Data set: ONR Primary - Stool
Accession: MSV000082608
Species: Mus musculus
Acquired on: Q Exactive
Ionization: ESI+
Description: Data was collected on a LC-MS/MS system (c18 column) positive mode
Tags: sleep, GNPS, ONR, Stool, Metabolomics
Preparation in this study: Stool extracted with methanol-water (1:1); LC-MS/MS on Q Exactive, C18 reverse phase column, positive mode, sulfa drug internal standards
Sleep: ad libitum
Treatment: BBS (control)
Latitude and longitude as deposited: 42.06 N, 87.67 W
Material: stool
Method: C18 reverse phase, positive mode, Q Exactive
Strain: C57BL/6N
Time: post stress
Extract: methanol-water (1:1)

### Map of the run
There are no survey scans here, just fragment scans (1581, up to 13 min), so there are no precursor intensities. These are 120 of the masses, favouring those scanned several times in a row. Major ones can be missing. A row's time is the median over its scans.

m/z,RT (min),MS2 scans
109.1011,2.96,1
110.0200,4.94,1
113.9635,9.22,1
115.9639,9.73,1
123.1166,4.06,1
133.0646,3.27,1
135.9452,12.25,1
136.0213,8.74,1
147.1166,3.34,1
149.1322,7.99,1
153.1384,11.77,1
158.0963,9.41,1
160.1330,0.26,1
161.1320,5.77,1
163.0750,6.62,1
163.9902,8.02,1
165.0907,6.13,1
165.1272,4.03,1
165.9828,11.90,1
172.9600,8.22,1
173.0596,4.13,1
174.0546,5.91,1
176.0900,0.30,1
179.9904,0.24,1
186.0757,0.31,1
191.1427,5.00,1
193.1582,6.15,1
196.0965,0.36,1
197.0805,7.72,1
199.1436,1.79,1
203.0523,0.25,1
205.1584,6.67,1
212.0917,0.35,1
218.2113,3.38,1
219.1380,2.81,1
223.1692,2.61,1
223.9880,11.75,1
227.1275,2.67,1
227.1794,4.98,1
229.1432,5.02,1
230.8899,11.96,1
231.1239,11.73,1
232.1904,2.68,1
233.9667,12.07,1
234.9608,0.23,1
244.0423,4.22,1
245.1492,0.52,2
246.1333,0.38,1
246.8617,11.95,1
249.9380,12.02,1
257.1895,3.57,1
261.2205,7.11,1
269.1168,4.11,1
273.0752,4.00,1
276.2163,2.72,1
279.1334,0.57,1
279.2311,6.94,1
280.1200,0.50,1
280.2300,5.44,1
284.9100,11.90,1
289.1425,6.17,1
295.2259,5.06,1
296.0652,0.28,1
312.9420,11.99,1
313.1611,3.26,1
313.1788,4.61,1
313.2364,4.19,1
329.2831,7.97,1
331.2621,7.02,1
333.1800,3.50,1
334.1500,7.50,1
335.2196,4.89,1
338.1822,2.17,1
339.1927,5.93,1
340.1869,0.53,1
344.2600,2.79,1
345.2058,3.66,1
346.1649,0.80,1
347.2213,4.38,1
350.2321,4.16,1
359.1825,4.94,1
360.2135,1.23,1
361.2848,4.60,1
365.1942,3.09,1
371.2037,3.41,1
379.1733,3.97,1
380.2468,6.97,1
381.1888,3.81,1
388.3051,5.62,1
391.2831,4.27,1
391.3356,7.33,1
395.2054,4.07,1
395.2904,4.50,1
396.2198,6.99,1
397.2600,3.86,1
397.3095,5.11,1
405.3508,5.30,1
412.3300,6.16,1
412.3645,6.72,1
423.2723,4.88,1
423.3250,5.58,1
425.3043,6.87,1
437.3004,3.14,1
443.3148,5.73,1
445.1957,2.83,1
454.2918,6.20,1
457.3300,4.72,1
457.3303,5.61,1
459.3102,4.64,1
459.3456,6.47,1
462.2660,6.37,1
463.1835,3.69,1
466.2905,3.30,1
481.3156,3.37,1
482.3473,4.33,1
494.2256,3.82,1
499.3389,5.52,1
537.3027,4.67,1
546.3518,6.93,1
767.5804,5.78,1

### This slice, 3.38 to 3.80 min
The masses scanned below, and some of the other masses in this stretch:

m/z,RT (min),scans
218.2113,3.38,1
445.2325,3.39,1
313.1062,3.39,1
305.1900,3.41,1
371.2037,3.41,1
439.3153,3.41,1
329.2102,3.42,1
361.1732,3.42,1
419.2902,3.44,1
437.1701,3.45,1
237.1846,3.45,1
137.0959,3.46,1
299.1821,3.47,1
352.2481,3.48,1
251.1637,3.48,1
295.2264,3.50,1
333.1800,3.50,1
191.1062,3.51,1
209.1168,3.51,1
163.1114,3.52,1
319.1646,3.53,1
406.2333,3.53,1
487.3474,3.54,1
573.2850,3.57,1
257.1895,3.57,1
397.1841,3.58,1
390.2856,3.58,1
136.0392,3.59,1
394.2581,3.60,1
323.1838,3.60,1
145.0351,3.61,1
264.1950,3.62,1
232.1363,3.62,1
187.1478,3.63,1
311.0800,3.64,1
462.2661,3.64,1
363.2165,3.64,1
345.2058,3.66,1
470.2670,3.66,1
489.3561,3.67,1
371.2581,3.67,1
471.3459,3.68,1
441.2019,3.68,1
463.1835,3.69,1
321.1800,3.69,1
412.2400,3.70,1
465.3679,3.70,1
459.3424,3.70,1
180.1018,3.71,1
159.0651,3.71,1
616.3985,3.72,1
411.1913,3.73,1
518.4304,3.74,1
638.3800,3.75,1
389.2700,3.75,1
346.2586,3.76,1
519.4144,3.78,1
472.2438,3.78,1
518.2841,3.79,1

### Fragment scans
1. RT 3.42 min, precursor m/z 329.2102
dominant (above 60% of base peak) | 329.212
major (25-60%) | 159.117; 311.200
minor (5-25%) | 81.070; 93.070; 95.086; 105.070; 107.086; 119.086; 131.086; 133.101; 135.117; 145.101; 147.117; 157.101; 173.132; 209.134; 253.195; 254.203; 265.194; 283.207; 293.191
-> Level 3: related to the [M+H-H2O]+ ion of Gitoxigenin, CC12CCC(O)CC1CCC1C2CCC2(C)C(C3=CC(=O)OC3)C(O)CC12O, with -C2H4O (-44.0262 Da). 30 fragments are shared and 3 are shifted. That gives C21H29O3+. The link is tentative.

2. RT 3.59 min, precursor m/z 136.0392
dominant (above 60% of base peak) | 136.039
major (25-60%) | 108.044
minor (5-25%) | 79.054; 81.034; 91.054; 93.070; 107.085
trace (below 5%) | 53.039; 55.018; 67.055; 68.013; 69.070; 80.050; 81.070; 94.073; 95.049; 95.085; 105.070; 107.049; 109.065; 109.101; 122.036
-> The ion is C7H6NO2+. Estimated probability 0.91.

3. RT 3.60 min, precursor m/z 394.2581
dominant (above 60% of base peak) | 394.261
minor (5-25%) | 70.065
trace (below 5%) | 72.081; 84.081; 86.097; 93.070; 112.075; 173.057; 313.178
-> Best ion formula, uncertain: C22H36NO5+. Estimated probability 0.71.

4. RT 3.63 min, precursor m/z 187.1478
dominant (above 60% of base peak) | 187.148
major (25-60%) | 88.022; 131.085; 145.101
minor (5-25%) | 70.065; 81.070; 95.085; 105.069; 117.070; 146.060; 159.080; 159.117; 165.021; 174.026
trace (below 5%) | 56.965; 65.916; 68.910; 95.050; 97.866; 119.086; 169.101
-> Precursor loses C2H4 to 159.117, C3H6 to 145.101, C4H8 to 131.085. The ion is C14H19+. A better scan would help confirm this. Estimated probability 0.97.

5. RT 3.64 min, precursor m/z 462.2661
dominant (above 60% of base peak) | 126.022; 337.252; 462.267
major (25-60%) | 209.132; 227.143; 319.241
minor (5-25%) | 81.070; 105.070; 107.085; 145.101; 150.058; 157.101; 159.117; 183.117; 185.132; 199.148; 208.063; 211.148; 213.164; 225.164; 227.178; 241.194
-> Best ion formula, uncertain: C26H40NO4S+. Estimated probability 0.64.

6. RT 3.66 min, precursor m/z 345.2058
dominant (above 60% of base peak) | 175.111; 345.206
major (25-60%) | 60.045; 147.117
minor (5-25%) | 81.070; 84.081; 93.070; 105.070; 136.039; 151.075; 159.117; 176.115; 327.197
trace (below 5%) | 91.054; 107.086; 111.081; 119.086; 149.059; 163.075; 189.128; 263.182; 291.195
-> The ion is C21H29O4+. Estimated probability 1.00.
Ranked candidates: Chaetopenoid D, CCC(C=CC=CC(=O)OC1C=CC2=CC(O)C(O)CC2(C)C1C)CO as [M+H-H2O]+: 0.06; CC12CC(=O)C3C(CCC4CC(O)CCC43C)C1CC1OC(=O)C=C12 as [M+H]+: 0.04; something else: 0.90

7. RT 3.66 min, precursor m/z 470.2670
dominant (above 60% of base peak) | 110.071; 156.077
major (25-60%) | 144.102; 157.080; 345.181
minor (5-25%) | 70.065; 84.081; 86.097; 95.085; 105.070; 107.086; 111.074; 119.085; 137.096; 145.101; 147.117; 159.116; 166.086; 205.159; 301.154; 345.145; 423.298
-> By mass alone: 145.101 C11H13+, 144.102 C7H14NO2+, 110.071 C5H8N3+, 86.097 C5H12N+, 84.081 C5H10N+. Possible markers: 110.071 (histidine immonium), 84.081 (lysine or pipecolate immonium).

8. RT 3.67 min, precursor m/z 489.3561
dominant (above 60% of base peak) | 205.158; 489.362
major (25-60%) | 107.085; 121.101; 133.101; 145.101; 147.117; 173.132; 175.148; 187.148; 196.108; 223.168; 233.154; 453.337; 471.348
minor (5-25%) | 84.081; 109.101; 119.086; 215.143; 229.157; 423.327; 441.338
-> By mass alone: 173.132 C13H17+, 147.117 C11H15+, 145.101 C11H13+, 121.101 C9H13+, 107.085 C8H11+.

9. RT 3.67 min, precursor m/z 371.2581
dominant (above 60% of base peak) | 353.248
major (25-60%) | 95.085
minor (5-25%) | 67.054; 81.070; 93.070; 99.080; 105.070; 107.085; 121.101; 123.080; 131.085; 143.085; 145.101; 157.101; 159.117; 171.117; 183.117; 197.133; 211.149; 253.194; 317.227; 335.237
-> Level 3: related to the [M+H-2H2O]+ ion of Muricholic acid, CC(CCC(=O)O)C1CCC2C3C(O)C(O)C4CC(O)CCC4(C)C3CCC12C, with -H2 (-2.0157 Da). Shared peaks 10, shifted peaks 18. That gives C24H35O3+. Treat the relationship as a lead only.

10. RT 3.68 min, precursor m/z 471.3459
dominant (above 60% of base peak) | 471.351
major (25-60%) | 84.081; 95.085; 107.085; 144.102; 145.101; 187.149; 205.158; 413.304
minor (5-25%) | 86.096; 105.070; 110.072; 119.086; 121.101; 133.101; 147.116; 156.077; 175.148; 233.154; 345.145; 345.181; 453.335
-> Precursor loses H2O to 453.335. By mass alone: 145.101 C11H13+, 144.102 C7H14NO2+, 107.085 C8H11+, 95.085 C7H11+, 84.081 C5H10N+. Possible markers: 84.081 (lysine or pipecolate immonium).

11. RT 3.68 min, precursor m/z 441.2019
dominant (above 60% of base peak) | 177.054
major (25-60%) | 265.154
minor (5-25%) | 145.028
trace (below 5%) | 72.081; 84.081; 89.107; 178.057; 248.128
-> [M+H]+, C24H28N2O6, COc1cc(C=CC(=O)NCCCCNC(=O)C=Cc2ccc(O)c(OC)c2)ccc1O, Diferuloyl putrescine [level 2]

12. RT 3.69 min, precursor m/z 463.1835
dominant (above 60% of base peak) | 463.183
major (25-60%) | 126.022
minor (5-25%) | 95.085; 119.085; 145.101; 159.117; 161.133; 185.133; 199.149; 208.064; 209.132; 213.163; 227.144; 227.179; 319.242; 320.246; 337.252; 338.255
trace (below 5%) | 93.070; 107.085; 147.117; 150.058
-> Appears at about the same time as scan 11, and together they fit one molecule, C24H28N2O6, as [M+H]+ there and [M+Na]+ here. [M+Na]+ of C24H28N2O6, probably Diferuloyl putrescine, COc1cc(C=CC(=O)NCCCCNC(=O)C=Cc2ccc(O)c(OC)c2)ccc1O. Estimated probability 0.89. Class: Cinnamic acids and derivatives. Another ion of the same compound would help confirm this.

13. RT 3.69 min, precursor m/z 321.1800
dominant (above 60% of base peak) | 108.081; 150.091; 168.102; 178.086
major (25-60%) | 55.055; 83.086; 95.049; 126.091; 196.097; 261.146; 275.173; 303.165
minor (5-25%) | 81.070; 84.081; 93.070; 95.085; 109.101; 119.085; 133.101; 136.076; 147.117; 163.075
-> C17H25N2O4+; most likely C17H24N2O4 as [M+H]+. No structure assigned. A better scan would help confirm this. Estimated probability 0.83.

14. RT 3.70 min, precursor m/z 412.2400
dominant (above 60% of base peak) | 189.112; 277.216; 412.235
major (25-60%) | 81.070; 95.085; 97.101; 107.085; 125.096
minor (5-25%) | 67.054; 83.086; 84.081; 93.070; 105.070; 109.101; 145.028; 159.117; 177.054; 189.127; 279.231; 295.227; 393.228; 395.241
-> By mass alone: 125.096 C8H13O+, 107.085 C8H11+, 97.101 C7H13+, 95.085 C7H11+, 81.070 C6H9+.

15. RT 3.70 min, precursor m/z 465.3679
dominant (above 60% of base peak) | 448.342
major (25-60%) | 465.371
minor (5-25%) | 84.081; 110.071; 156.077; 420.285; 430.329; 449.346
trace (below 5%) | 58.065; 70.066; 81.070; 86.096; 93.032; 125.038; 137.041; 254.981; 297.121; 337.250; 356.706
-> Precursor loses NH3 to 448.342. C27H49N2O4+; most likely C27H48N2O4 as [M+H]+. No structure assigned. Estimated probability 0.72.
Ranked candidates for C27H48N2O4 [M+H]+: CC(CCC(=O)NCCCN)C1CCC2C3C(O)C(O)C4CC(O)CCC4(C)C3CCC12C (in silico): 0.15; CC(CCC(=O)NCCCN)C1C(O)CC2C3C(O)CC4CC(O)CCC4(C)C3CCC21C (in silico): 0.04; something else: 0.81

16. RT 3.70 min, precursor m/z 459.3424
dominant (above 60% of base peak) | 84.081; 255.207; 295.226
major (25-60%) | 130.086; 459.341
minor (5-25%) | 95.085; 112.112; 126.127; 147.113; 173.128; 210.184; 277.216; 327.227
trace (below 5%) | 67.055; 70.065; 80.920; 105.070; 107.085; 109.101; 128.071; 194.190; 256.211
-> C24H47N2O6+; most likely C24H46N2O6 as [M+H]+. No structure assigned. Estimated probability 0.73.

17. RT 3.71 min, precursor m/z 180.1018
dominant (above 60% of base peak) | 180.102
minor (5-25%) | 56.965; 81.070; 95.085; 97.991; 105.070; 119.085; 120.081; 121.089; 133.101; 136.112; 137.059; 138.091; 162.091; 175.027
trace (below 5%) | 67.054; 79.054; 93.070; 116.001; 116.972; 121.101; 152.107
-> Precursor loses H2O to 162.091, C2H2O to 138.091, CO2 to 136.112, C2H4O2 to 120.081. The ion is C10H14NO2+. A better scan would help confirm this. Estimated probability 0.97.

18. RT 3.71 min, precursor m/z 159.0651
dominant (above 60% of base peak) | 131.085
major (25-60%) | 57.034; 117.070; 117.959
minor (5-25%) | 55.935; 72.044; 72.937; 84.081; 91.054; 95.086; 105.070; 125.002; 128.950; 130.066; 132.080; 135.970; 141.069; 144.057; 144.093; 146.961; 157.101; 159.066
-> Best ion formula, uncertain: C7H11O4+. A better scan would help confirm this.

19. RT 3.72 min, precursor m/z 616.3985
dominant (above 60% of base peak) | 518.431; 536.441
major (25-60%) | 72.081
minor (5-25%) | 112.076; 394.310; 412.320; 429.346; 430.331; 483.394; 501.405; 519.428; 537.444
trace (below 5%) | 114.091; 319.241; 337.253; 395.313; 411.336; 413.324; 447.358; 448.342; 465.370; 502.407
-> Precursor loses SO3 to 536.441. C31H58N3O7S+; most likely C31H57N3O7S as [M+H]+. No structure assigned. Estimated probability 0.87.
Ranked candidates for C31H57N3O7S [M+H]+: CC(CCC(=O)NCCCCNCCCN)C1CCC2C3C(O)CC4CC(OS(=O)(=O)O)CCC4(C)C3CC(O)C12C (in silico): 0.07; CC(CCC(=O)NCCCNCCCCN)C1CCC2C3C(O)CC4CC(OS(=O)(=O)O)CCC4(C)C3CC(O)C12C (in silico): 0.07; something else: 0.86

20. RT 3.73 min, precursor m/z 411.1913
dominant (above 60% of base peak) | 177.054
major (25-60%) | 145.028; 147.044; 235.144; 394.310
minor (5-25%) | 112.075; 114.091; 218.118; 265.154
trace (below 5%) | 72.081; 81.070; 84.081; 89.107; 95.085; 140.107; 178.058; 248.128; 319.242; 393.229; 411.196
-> Tentatively COc1cc(C=CC(=O)NCCCCNC(=O)C=Cc2ccc(O)cc2)ccc1O (C23H26N2O5, [M+H]+). Estimated probability 0.70.
Ranked candidates for C23H26N2O5 [M+H]+: COc1cc(C=CC(=O)NCCCCNC(=O)C=Cc2ccc(O)cc2)ccc1O: 0.70; Coumaroyl feruloylputrescine, COc1cc(C=CC(=O)N(CCCCN)C(=O)C=Cc2ccc(O)cc2)ccc1O: 0.04; something else: 0.26

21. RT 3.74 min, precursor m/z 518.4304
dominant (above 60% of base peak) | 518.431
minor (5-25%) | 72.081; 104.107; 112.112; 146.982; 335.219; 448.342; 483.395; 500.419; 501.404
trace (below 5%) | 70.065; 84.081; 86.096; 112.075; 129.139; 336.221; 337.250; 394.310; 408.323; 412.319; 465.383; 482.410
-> Precursor loses NH3 to 501.404, H2O to 500.419, H2O + NH3 to 483.395, 2 H2O to 482.410. C31H56N3O3+; most likely C31H57N3O4 as [M+H-H2O]+. No structure assigned. Estimated probability 0.83. Class: Steroids and steroid derivatives. A better scan would help confirm this.
Ranked candidates for C31H57N3O4 [M+H-H2O]+: Spermidine-CA, CC(CCC(=O)NCCCNCCCCN)C1CCC2C3C(O)CC4CC(O)CCC4(C)C3CC(O)C12C (in silico): 0.13; something else: 0.87

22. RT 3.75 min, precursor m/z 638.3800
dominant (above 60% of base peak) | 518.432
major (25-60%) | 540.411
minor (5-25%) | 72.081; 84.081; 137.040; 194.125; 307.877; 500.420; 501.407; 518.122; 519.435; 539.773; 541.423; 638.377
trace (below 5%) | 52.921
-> Comes out with scan 19, and together they fit one molecule, C31H57N3O7S, as [M+H]+ there and [M+Na]+ here. The ion is then C31H57N3NaO7S+.

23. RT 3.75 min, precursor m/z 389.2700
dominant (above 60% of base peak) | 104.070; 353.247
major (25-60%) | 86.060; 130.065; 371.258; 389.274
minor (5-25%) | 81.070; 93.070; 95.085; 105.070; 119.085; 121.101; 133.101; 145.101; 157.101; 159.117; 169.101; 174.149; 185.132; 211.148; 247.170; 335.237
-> Precursor loses H2O to 371.258. Best ion formula, uncertain: C24H37O4+. Estimated probability 0.76.

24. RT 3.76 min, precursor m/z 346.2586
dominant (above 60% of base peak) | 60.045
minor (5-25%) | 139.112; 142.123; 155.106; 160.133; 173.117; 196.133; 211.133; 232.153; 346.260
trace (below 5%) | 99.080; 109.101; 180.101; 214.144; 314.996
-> C18H36NO5+; most likely C18H35NO5 as [M+H]+. No structure assigned. A better scan would help confirm this. Estimated probability 0.73.

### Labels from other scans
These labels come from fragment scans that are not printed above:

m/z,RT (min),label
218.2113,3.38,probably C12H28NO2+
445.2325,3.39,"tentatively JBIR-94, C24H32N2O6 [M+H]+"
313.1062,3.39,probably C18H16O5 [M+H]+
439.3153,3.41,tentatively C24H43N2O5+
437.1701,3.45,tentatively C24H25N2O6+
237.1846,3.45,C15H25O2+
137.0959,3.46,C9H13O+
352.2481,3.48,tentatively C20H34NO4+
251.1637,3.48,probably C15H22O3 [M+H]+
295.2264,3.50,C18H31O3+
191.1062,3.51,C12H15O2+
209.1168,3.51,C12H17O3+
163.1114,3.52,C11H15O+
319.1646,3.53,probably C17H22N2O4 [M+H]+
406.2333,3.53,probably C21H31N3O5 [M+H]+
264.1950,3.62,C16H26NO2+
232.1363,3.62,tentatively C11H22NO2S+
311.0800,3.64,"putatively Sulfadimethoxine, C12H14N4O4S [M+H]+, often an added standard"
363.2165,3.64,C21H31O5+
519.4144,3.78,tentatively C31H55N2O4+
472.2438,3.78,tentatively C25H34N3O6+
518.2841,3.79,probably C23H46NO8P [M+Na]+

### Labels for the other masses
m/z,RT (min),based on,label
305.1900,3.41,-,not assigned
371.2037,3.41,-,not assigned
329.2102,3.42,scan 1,C21H29O3+
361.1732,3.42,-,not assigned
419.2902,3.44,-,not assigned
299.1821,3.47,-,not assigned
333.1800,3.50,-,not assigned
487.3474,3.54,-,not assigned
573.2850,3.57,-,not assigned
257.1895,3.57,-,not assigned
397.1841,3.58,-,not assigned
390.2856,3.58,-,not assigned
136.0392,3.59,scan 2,C7H6NO2+
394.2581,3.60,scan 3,tentatively C22H36NO5+
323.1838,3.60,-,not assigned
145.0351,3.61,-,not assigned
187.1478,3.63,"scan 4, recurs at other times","probably C14H19+ (perhaps background, or a peak's tail)"
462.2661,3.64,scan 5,tentatively C26H40NO4S+
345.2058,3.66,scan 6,C21H29O4+
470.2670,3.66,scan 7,not assigned
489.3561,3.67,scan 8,not assigned
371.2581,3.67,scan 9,C24H35O3+
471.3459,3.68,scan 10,not assigned
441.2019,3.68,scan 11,"putatively Diferuloyl putrescine, C24H28N2O6 [M+H]+"
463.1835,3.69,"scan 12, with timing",probably [M+Na]+ of the molecule that gives 441.2019 (putatively Diferuloyl putrescine)
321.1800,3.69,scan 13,probably C17H24N2O4 [M+H]+
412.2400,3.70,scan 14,not assigned
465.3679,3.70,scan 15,probably C27H48N2O4 [M+H]+
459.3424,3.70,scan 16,probably C24H46N2O6 [M+H]+
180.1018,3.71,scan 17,probably C10H14NO2+
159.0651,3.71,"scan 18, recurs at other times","tentatively C7H11O4+ (perhaps background, or a peak's tail)"
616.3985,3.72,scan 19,probably C31H57N3O7S [M+H]+
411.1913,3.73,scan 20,"tentatively COc1cc(C=CC(=O)NCCCCNC(=O)C=Cc2ccc(O)cc2)ccc1O, C23H26N2O5 [M+H]+"
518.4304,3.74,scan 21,probably C31H57N3O4 [M+H-H2O]+
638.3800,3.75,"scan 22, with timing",probably [M+Na]+ of the molecule that gives 616.3985 (C31H57N3O7S)
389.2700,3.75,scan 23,tentatively C24H37O4+
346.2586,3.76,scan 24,probably C18H35NO5 [M+H]+

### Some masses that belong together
- At 3.68 min, 2 masses probably come from one molecule, putatively Diferuloyl putrescine (C24H28N2O6): 441.2019 [M+H]+ and 463.1835 [M+Na]+.
- At 3.72 min, 2 masses probably come from one molecule, C31H57N3O7S: 616.3985 [M+H]+ and 638.3800 [M+Na]+.